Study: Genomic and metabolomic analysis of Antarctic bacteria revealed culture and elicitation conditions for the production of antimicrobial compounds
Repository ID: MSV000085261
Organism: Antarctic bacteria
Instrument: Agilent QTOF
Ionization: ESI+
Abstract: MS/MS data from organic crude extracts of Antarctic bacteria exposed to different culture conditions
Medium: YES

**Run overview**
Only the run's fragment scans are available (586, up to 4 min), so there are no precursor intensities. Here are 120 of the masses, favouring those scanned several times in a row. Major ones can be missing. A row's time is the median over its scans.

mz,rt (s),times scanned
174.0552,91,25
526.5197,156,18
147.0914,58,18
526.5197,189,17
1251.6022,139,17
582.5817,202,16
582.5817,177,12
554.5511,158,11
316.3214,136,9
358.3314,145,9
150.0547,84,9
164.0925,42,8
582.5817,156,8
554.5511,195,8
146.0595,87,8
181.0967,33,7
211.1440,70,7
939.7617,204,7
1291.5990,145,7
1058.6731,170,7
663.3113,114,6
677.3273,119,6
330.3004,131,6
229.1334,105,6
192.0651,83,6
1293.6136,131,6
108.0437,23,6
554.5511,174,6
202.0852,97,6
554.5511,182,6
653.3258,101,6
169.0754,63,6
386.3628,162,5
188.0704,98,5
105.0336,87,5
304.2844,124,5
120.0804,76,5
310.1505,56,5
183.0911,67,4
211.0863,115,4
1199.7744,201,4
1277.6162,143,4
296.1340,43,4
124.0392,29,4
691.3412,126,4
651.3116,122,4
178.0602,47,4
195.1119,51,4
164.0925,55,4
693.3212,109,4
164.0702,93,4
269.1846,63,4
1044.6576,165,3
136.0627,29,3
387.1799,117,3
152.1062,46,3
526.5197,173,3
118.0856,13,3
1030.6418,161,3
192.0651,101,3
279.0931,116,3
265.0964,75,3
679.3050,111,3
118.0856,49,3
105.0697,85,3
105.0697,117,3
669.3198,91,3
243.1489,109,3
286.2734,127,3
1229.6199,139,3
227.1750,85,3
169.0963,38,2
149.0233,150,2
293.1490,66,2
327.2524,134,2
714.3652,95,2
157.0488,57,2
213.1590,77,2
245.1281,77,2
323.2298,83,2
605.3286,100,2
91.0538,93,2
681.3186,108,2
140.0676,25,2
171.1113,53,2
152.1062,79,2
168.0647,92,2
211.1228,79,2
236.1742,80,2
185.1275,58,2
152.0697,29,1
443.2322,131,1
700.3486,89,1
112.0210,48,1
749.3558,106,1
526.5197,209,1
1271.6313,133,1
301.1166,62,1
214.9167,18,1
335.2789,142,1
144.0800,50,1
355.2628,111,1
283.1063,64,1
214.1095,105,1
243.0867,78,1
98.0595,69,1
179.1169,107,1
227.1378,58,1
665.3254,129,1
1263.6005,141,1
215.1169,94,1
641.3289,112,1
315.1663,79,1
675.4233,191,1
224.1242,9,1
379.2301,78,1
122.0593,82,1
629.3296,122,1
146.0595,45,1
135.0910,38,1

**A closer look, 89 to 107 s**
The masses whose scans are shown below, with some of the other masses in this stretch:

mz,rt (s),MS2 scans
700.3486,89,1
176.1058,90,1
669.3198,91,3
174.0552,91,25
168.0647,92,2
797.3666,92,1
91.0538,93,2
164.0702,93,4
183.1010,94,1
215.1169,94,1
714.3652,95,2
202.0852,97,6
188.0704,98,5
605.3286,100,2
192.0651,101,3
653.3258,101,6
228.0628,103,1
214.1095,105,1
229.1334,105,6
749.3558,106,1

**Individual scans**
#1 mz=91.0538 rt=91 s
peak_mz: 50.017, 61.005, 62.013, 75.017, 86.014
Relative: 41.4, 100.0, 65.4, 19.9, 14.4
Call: The ion is C7H7+. A better scan would help confirm this. Much of the strong signal is not assigned to this ion.

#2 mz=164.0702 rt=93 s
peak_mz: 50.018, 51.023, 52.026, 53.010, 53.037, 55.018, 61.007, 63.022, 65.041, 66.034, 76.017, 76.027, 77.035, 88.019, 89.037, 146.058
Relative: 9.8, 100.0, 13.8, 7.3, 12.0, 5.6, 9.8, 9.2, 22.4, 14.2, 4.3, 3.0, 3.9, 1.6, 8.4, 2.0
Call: Likely formula C9H9NO2 ([M+H]+, ion C9H10NO2+).
Assigned peaks:
  51.023 C4H3+
  53.037 C4H5+
  55.018 C3H3O+
  63.022 C5H3+
  66.034 C4H4N+
  89.037 C7H5+

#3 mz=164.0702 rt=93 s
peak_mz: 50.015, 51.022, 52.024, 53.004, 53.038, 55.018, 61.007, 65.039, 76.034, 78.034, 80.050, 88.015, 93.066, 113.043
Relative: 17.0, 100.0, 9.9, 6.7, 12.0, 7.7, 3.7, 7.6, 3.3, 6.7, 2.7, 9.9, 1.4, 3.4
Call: The ion is C9H10NO2+.
Assigned peaks:
  51.022 C4H3+
  53.004 C3HO+
  53.038 C4H5+
  55.018 C3H3O+
  65.039 C5H5+
  78.034 C5H4N+

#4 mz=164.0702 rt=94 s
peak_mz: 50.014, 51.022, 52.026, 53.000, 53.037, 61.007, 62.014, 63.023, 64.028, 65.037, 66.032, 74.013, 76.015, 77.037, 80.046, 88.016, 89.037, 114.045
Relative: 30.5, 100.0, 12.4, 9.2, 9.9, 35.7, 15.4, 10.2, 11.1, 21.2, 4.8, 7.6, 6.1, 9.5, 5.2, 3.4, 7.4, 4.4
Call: The ion is C9H10NO2+.
Assigned peaks:
  51.022 C4H3+
  53.037 C4H5+
  63.023 C5H3+
  65.037 C5H5+
  66.032 C4H4N+
  77.037 C6H5+
  89.037 C7H5+

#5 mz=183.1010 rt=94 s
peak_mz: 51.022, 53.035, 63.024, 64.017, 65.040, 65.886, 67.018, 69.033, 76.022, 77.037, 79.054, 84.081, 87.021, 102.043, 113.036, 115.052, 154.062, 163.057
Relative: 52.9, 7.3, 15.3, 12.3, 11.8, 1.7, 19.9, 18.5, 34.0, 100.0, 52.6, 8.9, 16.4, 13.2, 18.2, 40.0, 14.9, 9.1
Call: Likely formula C10H14O3 ([M+H]+, ion C10H15O3+).
Assigned peaks:
  51.022 C4H3+
  63.024 C5H3+
  67.018 C4H3O+
  69.033 C4H5O+
  77.037 C6H5+
  79.054 C6H7+
  115.052 C9H7+

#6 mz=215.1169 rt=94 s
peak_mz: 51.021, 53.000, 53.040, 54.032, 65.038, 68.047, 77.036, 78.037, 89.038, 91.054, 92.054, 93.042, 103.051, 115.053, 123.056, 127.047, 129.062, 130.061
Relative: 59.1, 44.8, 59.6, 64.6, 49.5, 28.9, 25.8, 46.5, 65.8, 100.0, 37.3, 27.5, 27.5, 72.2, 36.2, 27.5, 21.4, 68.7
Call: Likely formula C13H14N2O ([M+H]+, ion C13H15N2O+). Much of the strong signal is not assigned to this ion.

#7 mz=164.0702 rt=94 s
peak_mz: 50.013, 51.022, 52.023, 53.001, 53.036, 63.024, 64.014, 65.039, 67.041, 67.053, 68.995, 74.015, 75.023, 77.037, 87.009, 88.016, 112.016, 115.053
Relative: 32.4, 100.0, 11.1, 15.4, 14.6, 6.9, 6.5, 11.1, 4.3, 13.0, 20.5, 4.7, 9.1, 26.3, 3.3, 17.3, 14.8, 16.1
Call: Best ion formula, uncertain: C9H10NO2+.
Assigned peaks:
  51.022 C4H3+
  53.001 C3HO+
  63.024 C5H3+
  65.039 C5H5+
  67.053 C5H7+
  68.995 C3HO2+
  77.037 C6H5+

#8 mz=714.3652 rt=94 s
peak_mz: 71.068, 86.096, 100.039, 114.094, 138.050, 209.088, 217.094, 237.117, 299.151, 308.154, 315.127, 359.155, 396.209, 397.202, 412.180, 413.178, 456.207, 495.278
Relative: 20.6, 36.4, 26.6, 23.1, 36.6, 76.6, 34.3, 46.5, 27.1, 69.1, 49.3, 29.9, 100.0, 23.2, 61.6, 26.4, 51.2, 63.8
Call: Fragments with one fitting formula: 100.039 C4H6NO2+, 86.096 C5H12N+. Possible markers: 86.096 (leucine or isoleucine immonium).

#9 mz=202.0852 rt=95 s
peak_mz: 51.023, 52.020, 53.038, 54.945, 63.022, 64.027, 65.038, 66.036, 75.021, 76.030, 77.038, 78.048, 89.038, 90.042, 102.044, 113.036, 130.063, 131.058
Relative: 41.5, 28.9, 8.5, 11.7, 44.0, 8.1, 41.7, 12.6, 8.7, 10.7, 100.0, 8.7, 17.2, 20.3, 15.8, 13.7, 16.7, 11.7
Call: Best ion formula, uncertain: C12H12NO2+. A better scan would help confirm this.
Assigned peaks:
  51.023 C4H3+
  53.038 C4H5+
  63.022 C5H3+
  65.038 C5H5+
  77.038 C6H5+
  89.038 C7H5+

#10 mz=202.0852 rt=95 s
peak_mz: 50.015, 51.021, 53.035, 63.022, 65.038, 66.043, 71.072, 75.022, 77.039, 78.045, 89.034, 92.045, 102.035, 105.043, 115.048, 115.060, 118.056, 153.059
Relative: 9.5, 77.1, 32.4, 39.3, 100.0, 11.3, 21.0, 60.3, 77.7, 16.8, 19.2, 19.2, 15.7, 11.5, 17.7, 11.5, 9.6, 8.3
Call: The ion is C12H12NO2+. This ion alone may not settle the call.
Assigned peaks:
  51.021 C4H3+
  63.022 C5H3+
  65.038 C5H5+
  77.039 C6H5+
  102.035 C7H4N+

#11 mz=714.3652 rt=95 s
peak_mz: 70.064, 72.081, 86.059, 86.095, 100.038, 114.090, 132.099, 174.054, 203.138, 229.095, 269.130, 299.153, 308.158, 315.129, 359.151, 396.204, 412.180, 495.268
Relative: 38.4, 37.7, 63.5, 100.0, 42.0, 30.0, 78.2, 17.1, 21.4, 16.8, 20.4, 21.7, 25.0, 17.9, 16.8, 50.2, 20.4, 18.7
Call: Fragments with one fitting formula: 86.095 C5H12N+, 86.059 C4H8NO+, 72.081 C4H10N+, 70.064 C4H8N+. Possible markers: 86.095 (leucine or isoleucine immonium), 70.064 (proline immonium).

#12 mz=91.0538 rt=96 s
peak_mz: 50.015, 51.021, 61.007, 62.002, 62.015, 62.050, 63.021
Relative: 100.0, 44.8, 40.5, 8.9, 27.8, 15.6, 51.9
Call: Best ion formula, uncertain: C7H7+.
Assigned peaks:
  51.021 C4H3+

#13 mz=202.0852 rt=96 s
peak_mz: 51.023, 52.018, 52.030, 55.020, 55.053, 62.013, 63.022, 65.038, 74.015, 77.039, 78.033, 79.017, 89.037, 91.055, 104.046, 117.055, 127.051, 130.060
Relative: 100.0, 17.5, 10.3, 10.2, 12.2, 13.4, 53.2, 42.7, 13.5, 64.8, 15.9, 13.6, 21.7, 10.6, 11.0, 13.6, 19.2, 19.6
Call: Best ion formula, uncertain: C12H12NO2+.
Ranked candidates for C12H11NO2 [M+H]+:
  1-(2,6-dimethylphenyl)pyrrole-2,5-dione, Cc1cccc(C)c1N1C(=O)C=CC1=O (0.08)
  1-methyl-3-(2-oxopropylidene)indol-2-one, CC(=O)C=C1C(=O)N(C)c2ccccc21 (0.05)
  not listed (0.87)
Assigned peaks:
  51.023 C4H3+
  52.018 C3H2N+
  55.053 C4H7+
  63.022 C5H3+
  65.038 C5H5+
  77.039 C6H5+
  78.033 C5H4N+
  79.017 C5H3O+
  89.037 C7H5+
  91.055 C7H7+

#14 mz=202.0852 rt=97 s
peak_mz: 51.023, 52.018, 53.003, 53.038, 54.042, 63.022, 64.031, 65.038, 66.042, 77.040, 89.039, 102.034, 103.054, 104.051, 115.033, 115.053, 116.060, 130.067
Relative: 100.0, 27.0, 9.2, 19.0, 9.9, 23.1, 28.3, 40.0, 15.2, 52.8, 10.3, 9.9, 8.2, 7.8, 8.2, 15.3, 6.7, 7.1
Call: Best ion formula, uncertain: C12H12NO2+.
Assigned peaks:
  51.023 C4H3+
  52.018 C3H2N+
  53.003 C3HO+
  53.038 C4H5+
  63.022 C5H3+
  65.038 C5H5+
  77.040 C6H5+
  89.039 C7H5+
  102.034 C7H4N+
  103.054 C8H7+
  115.053 C9H7+

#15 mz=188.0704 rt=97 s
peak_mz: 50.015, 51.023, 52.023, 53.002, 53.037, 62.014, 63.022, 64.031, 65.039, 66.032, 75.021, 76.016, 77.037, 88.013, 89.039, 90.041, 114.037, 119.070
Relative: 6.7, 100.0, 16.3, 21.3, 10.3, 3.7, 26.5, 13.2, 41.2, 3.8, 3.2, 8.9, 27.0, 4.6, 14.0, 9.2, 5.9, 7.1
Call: Best ion formula, uncertain: C11H10NO2+.
Assigned peaks:
  51.023 C4H3+
  53.002 C3HO+
  53.037 C4H5+
  63.022 C5H3+
  65.039 C5H5+
  77.037 C6H5+
  89.039 C7H5+

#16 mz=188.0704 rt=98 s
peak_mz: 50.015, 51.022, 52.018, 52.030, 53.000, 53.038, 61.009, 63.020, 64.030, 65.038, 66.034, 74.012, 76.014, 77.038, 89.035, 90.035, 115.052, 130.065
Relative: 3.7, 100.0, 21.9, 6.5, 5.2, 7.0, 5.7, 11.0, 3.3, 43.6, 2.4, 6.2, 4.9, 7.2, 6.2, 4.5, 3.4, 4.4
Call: Best ion formula, uncertain: C11H10NO2+.
Assigned peaks:
  51.022 C4H3+
  52.018 C3H2N+
  53.038 C4H5+
  65.038 C5H5+
  77.038 C6H5+
  90.035 C6H4N+
  130.065 C9H8N+

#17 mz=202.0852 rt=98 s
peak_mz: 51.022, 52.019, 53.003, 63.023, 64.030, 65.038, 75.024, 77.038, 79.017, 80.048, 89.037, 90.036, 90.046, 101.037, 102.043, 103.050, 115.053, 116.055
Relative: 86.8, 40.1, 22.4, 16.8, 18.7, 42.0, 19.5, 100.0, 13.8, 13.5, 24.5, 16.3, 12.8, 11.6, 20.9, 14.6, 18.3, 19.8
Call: Best ion formula, uncertain: C12H12NO2+. A better scan would help confirm this.
Assigned peaks:
  51.022 C4H3+
  52.019 C3H2N+
  53.003 C3HO+
  63.023 C5H3+
  65.038 C5H5+
  77.038 C6H5+
  79.017 C5H3O+
  80.048 C5H6N+
  89.037 C7H5+
  101.037 C8H5+
  115.053 C9H7+

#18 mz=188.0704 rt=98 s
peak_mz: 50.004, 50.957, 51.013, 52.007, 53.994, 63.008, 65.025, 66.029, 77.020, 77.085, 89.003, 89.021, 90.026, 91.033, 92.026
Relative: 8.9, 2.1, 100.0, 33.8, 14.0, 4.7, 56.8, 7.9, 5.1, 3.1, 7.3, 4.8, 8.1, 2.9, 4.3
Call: The ion is C11H10NO2+. A better scan would help confirm this. Much of the strong signal is not assigned to this ion.

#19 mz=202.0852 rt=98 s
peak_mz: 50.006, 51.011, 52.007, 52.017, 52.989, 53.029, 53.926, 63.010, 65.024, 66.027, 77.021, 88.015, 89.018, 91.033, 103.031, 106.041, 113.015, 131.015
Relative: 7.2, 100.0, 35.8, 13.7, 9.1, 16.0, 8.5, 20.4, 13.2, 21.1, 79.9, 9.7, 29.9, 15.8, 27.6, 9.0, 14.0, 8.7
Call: Best ion formula, uncertain: C12H12NO2+. A better scan would help confirm this. Much of the strong signal is not assigned to this ion.

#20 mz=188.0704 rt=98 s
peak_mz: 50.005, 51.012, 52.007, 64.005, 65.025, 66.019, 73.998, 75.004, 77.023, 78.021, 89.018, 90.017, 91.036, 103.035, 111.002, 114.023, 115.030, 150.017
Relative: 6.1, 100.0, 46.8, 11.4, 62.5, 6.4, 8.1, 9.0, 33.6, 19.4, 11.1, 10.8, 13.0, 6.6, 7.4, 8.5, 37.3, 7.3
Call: The ion is C11H10NO2+. A better scan would help confirm this. Much of the strong signal is not assigned to this ion.

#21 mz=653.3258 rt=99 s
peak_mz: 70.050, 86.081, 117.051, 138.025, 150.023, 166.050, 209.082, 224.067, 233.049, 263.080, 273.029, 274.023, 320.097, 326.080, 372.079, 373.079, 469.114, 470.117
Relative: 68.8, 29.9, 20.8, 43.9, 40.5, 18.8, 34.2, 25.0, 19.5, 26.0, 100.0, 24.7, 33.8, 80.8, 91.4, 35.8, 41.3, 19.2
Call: [M+Na]+ of C31H46N6O8; a weak lead is Cc1ccc(C(=O)NC2C(=O)NC(C(C)C)C(=O)N3CCCC3C(=O)N(C)CC(=O)N(C)C(C(C)C)C(=O)OC2C)c(N)c1O or something close to it. A better scan would help confirm this.
Assigned peaks:
  166.050 C8H8NO3+
  373.079 C16H13N4O7+

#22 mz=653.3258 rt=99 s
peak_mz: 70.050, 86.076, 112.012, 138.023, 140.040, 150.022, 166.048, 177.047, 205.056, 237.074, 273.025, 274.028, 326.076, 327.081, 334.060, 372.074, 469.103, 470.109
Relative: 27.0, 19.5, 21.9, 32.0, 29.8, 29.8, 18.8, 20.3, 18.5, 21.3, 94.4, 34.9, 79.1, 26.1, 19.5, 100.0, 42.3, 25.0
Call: [M+Na]+ of C31H46N6O8; a weak lead is Cc1ccc(C(=O)NC2C(=O)NC(C(C)C)C(=O)N3CCCC3C(=O)N(C)CC(=O)N(C)C(C(C)C)C(=O)OC2C)c(N)c1O or something close to it. A better scan would help confirm this.
Assigned peaks:
  177.047 C3H10N2NaO5+
  372.074 C18H14NO8+
  469.103 C18H18N6NaO8+

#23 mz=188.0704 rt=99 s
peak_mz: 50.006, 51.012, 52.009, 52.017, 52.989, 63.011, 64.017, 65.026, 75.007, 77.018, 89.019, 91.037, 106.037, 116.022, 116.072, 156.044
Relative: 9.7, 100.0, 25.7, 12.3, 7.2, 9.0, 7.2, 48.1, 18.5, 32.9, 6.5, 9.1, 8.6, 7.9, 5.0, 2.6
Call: The ion is C11H10NO2+. A better scan would help confirm this. Much of the strong signal is not assigned to this ion.

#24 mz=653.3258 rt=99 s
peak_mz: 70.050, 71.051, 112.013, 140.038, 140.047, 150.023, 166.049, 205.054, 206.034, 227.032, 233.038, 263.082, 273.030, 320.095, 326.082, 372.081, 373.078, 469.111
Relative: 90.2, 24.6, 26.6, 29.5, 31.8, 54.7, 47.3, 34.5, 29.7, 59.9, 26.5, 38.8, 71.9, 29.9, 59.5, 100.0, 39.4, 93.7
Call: [M+Na]+ of C31H46N6O8; a weak lead is Cc1ccc(C(=O)NC2C(=O)NC(C(C)C)C(=O)N3CCCC3C(=O)N(C)CC(=O)N(C)C(C(C)C)C(=O)OC2C)c(N)c1O or something close to it. A better scan would help confirm this.
Assigned peaks:
  112.013 C3H2N3O2+
  140.047 C8H7NNa+
  166.049 C8H8NO3+
  373.078 C16H13N4O7+
  469.111 C18H18N6NaO8+

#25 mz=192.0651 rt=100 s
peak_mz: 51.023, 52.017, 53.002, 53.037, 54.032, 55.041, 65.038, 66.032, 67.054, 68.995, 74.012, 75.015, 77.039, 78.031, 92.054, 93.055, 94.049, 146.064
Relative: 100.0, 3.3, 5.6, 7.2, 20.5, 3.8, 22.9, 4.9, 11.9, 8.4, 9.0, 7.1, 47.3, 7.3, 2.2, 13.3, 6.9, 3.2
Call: Likely formula C10H9NO3 ([M+H]+, ion C10H10NO3+).
Assigned peaks:
  51.023 C4H3+
  53.002 C3HO+
  53.037 C4H5+
  54.032 C3H4N+
  65.038 C5H5+
  67.054 C5H7+
  68.995 C3HO2+
  77.039 C6H5+

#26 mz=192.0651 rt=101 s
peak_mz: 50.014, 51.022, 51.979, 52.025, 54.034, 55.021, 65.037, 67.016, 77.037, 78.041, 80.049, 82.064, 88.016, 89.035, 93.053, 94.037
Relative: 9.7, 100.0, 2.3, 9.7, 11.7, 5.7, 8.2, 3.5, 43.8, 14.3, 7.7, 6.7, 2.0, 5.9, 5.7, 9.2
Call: Likely formula C10H9NO3 ([M+H]+, ion C10H10NO3+).
Assigned peaks:
  51.022 C4H3+
  54.034 C3H4N+
  65.037 C5H5+
  77.037 C6H5+
  80.049 C5H6N+

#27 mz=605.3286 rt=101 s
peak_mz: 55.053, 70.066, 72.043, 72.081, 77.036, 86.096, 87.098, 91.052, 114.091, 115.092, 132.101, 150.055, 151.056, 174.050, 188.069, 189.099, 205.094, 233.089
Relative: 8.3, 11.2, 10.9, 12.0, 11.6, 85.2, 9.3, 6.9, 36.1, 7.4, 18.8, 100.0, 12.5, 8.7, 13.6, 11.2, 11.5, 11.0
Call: Fragments with one fitting formula: 86.096 C5H12N+, 72.081 C4H10N+, 72.043 C3H6NO+, 70.066 C4H8N+, 55.053 C4H7+. Possible markers: 86.096 (leucine or isoleucine immonium).

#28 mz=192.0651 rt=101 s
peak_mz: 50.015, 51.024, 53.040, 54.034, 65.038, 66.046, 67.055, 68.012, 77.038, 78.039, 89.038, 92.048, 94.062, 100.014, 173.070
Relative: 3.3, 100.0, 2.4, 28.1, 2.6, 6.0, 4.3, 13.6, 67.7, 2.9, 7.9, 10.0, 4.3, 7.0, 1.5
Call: The ion is C10H10NO3+.
Assigned peaks:
  51.024 C4H3+
  54.034 C3H4N+
  67.055 C5H7+
  68.012 C3H2NO+
  77.038 C6H5+
  89.038 C7H5+
  92.048 C6H6N+

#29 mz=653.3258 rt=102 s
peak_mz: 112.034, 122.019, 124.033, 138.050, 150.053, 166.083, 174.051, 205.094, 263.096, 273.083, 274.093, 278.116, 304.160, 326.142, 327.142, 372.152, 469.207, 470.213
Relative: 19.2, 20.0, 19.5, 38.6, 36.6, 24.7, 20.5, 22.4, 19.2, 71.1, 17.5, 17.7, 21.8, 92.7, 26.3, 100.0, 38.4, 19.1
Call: [M+Na]+ of C31H46N6O8; a weak lead is Cc1ccc(C(=O)NC2C(=O)NC(C(C)C)C(=O)N3CCCC3C(=O)N(C)CC(=O)N(C)C(C(C)C)C(=O)OC2C)c(N)c1O or something close to it. A better scan would help confirm this.

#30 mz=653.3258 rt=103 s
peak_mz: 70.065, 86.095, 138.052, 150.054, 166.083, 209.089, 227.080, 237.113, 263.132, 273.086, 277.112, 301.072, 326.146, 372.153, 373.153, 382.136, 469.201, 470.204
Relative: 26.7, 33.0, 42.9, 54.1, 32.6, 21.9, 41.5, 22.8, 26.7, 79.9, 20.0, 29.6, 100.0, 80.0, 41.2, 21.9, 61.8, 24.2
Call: [M+Na]+ of C31H46N6O8; a weak lead is Cc1ccc(C(=O)NC2C(=O)NC(C(C)C)C(=O)N3CCCC3C(=O)N(C)CC(=O)N(C)C(C(C)C)C(=O)OC2C)c(N)c1O or something close to it. A better scan would help confirm this.
Assigned peaks:
  70.065 C4H8N+
  86.095 C5H12N+
  138.052 C5H9NNaO2+
  150.054 C8H8NO2+

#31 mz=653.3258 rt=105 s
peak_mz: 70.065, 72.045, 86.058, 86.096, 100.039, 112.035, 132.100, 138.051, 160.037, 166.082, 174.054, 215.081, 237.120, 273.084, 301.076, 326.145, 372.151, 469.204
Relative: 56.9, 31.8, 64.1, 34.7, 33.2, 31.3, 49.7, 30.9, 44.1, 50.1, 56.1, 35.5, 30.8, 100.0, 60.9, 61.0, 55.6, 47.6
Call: [M+Na]+ of C31H46N6O8; a weak lead is Cc1ccc(C(=O)NC2C(=O)NC(C(C)C)C(=O)N3CCCC3C(=O)N(C)CC(=O)N(C)C(C(C)C)C(=O)OC2C)c(N)c1O or something close to it. A better scan would help confirm this.
Assigned peaks:
  70.065 C4H8N+
  72.045 C3H6NO+
  86.096 C5H12N+
  100.039 C4H6NO2+
  174.054 C10H8NO2+

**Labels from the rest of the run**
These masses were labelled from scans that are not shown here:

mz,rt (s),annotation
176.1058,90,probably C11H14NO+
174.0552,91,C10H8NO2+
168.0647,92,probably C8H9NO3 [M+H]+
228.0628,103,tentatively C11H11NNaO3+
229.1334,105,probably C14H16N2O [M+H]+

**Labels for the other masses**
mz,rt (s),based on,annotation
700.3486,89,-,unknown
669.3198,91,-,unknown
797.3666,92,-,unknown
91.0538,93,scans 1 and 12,probably C7H7+ (the spectrum may be mixed)
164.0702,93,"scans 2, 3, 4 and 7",probably C9H9NO2 [M+H]+
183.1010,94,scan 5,probably C10H14O3 [M+H]+
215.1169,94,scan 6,probably C13H14N2O [M+H]+ (the spectrum may be mixed)
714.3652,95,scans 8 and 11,unknown
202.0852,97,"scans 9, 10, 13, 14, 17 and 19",tentatively C12H12NO2+
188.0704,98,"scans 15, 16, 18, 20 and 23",tentatively C11H10NO2+
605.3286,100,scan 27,unknown
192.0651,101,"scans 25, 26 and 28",probably C10H9NO3 [M+H]+
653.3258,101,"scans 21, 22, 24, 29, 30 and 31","tentatively Cc1ccc(C(=O)NC2C(=O)NC(C(C)C)C(=O)N3CCCC3C(=O)N(C)CC(=O)N(C)C(C(C)C)C(=O)OC2C)c(N)c1O or an isomer, C31H46N6O8 [M+Na]+"
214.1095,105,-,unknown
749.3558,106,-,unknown